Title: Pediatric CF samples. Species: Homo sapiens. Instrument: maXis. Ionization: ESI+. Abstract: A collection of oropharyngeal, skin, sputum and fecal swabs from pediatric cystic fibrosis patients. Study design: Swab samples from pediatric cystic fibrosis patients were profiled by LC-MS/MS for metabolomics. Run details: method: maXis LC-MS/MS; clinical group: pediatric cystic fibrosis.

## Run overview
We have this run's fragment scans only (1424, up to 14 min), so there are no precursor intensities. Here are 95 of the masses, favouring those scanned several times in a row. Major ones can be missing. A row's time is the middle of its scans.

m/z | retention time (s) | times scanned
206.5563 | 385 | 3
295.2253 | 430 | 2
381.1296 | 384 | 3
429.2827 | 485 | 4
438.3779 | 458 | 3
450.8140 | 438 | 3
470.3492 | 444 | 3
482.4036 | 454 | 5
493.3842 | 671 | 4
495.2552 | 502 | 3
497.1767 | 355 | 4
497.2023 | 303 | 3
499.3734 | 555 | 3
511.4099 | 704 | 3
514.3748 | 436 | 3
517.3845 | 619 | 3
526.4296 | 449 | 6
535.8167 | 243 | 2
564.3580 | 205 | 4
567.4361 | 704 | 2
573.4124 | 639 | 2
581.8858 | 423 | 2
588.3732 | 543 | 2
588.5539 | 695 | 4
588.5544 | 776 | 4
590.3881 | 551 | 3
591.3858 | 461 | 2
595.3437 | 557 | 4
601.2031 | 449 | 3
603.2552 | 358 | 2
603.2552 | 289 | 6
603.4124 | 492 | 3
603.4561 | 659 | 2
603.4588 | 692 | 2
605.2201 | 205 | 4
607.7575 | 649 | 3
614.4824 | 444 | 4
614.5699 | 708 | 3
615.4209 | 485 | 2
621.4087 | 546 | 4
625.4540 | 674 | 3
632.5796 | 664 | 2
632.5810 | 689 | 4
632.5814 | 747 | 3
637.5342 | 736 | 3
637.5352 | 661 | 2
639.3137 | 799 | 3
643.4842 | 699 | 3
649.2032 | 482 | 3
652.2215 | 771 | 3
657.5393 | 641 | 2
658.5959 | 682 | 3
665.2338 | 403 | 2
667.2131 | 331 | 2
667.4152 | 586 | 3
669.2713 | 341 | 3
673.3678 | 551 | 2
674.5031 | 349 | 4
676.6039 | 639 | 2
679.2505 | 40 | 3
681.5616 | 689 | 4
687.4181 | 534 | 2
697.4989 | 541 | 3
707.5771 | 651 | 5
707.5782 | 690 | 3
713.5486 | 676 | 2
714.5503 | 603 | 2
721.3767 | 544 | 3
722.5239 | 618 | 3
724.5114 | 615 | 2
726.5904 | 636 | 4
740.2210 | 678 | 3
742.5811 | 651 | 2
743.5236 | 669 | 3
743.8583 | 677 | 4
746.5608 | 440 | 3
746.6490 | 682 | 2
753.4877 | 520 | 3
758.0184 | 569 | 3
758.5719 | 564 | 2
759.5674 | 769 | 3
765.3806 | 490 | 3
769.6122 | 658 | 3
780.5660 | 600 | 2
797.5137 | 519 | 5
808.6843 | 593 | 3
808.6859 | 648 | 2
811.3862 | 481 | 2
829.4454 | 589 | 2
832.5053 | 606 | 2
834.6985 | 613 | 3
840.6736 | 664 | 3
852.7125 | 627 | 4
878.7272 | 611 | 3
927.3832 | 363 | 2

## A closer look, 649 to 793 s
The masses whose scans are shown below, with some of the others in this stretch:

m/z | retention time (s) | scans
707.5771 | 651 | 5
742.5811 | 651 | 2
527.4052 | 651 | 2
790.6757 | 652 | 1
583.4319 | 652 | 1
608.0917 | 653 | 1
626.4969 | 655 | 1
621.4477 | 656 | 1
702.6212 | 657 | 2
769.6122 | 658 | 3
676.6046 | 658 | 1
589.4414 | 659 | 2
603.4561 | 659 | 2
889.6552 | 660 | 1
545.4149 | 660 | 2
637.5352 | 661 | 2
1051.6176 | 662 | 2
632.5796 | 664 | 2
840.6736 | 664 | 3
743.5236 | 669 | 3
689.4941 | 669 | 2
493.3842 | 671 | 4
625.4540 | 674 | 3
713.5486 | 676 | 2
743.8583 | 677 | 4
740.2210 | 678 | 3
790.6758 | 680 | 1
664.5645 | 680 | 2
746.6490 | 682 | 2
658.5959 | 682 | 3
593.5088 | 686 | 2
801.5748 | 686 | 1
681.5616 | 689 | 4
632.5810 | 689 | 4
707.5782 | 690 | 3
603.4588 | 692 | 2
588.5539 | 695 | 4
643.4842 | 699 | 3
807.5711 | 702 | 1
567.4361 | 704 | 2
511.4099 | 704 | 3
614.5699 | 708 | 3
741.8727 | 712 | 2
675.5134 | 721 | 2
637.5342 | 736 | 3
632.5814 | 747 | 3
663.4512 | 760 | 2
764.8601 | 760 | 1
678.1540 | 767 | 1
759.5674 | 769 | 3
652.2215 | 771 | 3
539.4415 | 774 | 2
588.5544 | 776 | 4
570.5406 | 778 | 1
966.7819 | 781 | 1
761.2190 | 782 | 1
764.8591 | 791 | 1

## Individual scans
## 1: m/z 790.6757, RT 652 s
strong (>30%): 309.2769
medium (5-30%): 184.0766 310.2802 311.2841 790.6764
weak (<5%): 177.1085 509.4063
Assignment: C45H92NO9+; most likely C45H88O9 as [M+NH4]+. No structure assigned. This scan alone may not settle the call.
Peak formulas, by exact mass:
  309.2769: C20H37O2+
  790.6764: precursor
Candidates for C45H88O9 [M+NH4]+, with the chance of each:
  CCCCCCCCC=CCCCCCCCC(=O)OCCOCCOCCOCCOCCOCCOCCOCCCCCCCCCCCCC (in silico) (15%)
  other (85%)

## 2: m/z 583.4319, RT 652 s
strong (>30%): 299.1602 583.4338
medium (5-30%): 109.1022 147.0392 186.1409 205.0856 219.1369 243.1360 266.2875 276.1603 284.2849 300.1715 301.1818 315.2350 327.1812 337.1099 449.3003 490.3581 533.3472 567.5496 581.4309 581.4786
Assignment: Ion formula probably C37H59O5+. This scan alone may not settle the call. Much of the strong signal is not assigned to this ion.

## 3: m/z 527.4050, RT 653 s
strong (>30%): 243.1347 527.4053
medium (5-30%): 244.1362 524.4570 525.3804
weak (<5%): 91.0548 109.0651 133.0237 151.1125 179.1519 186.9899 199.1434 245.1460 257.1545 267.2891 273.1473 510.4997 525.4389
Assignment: Ion formula probably C32H56NaO4+. This ion alone may not settle the call.
Peak formulas, by exact mass:
  243.1347: C14H20NaO2+
  527.4053: precursor

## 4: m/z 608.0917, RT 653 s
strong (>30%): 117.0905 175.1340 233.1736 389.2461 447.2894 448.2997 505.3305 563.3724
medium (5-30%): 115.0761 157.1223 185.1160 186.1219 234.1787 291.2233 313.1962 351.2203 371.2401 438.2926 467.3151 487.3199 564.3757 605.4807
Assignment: Fragments with one fitting formula: 157.1223 C9H17O2+. No formula scored well. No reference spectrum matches.

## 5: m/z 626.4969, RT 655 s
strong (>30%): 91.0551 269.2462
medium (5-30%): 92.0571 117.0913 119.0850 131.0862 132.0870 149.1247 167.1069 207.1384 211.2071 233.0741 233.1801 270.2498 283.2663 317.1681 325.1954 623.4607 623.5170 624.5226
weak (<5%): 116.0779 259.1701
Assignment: Fragments with one fitting formula: 167.1069 C10H15O2+, 119.0850 C9H11+, 117.0913 C6H13O2+. No formula scored well. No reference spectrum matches.

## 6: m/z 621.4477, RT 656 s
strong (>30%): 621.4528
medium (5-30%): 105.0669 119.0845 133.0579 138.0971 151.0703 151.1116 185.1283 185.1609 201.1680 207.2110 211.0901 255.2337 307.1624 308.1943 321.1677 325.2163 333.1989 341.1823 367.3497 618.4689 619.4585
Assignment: Fragments with one fitting formula: 151.1116 C10H15O+, 119.0845 C9H11+. No formula scored well. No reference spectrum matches.

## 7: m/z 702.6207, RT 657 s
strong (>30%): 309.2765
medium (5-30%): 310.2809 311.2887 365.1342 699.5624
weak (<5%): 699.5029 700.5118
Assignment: Ion formula probably C41H84NO7+.
Peak formulas, by exact mass:
  309.2765: C20H37O2+

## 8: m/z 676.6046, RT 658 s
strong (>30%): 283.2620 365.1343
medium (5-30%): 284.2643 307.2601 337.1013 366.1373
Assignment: [M+NH4]+ of C39H78O7; probably CCCCCCCCCCCCCCCC(=O)OCCOCCOCCOCCOCCOCCCCCCCCCCCCC or a near isomer.

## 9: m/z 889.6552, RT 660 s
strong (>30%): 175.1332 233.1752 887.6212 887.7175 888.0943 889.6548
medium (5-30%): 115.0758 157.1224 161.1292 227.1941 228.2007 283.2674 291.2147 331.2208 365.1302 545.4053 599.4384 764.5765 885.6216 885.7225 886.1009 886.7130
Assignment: Fragments with one fitting formula: 157.1224 C9H17O2+, 115.0758 C6H11O2+. No formula scored well. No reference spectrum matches.

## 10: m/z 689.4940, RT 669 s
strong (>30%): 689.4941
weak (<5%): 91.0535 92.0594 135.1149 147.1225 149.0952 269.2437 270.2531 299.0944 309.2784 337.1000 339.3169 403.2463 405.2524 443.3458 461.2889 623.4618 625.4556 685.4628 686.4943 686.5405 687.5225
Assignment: Fragments with one fitting formula: 91.0535 C7H7+. Possible markers: 91.0535 (benzyl or tropylium). No formula scored well. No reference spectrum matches.

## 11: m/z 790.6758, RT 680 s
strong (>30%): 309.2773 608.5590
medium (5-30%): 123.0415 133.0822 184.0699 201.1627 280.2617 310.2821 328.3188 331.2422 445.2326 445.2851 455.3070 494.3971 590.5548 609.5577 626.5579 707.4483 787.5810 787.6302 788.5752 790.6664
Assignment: Ion formula probably C45H92NO9+. This scan alone may not settle the call.

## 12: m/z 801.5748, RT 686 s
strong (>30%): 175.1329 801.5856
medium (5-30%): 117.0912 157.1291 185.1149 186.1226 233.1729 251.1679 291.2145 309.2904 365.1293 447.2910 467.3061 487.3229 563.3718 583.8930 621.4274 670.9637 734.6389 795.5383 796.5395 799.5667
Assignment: Fragments with one fitting formula: 117.0912 C6H13O2+. No formula scored well. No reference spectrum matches.

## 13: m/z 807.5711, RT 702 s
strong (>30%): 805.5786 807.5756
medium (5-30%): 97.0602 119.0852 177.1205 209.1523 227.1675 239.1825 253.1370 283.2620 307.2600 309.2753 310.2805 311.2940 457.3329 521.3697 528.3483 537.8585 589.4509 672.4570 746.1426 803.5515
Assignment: Fragments with one fitting formula: 119.0852 C9H11+. No formula scored well. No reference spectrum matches.

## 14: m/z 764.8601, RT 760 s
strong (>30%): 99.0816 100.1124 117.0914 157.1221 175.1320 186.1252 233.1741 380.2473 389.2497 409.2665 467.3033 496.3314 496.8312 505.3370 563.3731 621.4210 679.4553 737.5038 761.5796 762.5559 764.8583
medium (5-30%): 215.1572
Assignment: Fragments with one fitting formula: 157.1221 C9H17O2+, 117.0914 C6H13O2+, 100.1124 C6H14N+. No formula scored well. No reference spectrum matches.

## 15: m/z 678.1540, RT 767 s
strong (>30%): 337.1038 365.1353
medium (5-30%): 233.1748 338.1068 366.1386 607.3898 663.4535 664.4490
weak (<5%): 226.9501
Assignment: Ranked ion formulas (unconfirmed): C23H38NO18P2+, score 0.28. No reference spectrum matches.

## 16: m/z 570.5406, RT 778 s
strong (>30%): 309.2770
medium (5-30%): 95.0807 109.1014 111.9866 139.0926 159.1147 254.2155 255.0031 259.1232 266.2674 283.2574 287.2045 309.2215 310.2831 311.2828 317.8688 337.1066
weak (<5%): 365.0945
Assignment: Ion formula probably C35H72NO4+. This scan alone may not settle the call.
Peak formulas, by exact mass:
  109.1014: C8H13+
  309.2770: C20H37O2+

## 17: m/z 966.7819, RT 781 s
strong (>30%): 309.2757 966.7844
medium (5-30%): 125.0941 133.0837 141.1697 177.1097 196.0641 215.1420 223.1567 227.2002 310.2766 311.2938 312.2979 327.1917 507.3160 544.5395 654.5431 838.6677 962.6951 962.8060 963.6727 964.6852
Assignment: Ion formula probably C64H104NO5+. This ion alone may not settle the call.

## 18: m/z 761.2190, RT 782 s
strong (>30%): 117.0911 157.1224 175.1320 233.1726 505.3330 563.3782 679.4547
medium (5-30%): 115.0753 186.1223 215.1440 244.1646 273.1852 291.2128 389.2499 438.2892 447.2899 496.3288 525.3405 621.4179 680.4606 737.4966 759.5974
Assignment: Fragments with one fitting formula: 157.1224 C9H17O2+, 117.0911 C6H13O2+, 115.0753 C6H11O2+. No formula scored well. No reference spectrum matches.

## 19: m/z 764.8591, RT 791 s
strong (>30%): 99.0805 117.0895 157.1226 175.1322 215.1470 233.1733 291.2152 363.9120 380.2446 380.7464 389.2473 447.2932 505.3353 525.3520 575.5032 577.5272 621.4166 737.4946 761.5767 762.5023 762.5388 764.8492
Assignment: Fragments with one fitting formula: 157.1226 C9H17O2+, 99.0805 C6H11O+. No formula scored well. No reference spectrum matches.

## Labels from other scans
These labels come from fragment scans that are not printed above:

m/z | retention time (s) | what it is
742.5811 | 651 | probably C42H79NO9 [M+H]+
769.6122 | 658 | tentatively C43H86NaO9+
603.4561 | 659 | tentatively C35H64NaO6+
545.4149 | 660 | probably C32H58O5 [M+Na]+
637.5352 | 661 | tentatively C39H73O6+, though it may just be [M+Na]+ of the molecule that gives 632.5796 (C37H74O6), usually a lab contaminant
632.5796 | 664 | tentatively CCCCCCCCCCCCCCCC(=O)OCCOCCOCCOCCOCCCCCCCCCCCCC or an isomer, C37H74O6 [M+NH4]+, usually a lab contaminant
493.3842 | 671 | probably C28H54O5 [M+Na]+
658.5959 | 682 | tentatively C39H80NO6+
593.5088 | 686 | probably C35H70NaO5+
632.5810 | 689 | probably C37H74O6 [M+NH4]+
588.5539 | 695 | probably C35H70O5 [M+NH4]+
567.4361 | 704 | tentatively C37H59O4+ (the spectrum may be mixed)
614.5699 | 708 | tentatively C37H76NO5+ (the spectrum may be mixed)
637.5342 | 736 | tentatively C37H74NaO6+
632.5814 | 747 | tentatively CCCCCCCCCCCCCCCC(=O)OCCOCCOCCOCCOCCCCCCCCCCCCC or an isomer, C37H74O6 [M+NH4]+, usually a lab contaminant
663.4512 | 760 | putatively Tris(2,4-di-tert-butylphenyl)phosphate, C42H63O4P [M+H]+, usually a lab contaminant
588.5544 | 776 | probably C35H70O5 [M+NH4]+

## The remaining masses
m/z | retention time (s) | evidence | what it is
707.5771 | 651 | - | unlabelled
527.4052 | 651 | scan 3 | tentatively C32H56NaO4+
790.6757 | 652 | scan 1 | probably C45H88O9 [M+NH4]+
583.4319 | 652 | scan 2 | tentatively C37H59O5+ (the spectrum may be mixed)
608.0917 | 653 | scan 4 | unlabelled
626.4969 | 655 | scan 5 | unlabelled
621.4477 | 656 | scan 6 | unlabelled
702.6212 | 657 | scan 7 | tentatively C41H84NO7+
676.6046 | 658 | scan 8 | likely CCCCCCCCCCCCCCCC(=O)OCCOCCOCCOCCOCCOCCCCCCCCCCCCC or an isomer, C39H78O7 [M+NH4]+, usually a lab contaminant
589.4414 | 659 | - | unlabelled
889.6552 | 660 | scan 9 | unlabelled
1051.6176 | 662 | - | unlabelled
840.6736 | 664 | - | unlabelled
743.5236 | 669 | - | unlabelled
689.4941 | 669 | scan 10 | unlabelled
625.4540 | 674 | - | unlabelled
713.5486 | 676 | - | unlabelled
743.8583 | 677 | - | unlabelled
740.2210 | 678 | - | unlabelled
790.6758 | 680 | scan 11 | tentatively C45H92NO9+
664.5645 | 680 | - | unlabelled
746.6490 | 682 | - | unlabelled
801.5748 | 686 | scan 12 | unlabelled
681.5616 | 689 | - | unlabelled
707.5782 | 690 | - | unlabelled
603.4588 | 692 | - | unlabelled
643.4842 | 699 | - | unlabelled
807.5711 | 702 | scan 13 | unlabelled
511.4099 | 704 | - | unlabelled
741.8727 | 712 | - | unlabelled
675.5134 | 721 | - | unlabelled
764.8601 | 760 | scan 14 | unlabelled
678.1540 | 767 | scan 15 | unlabelled
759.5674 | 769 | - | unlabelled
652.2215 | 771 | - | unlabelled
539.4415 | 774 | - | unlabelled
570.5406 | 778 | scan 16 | tentatively C35H72NO4+
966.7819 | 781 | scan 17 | tentatively C64H104NO5+
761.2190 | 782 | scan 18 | unlabelled
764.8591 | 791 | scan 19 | unlabelled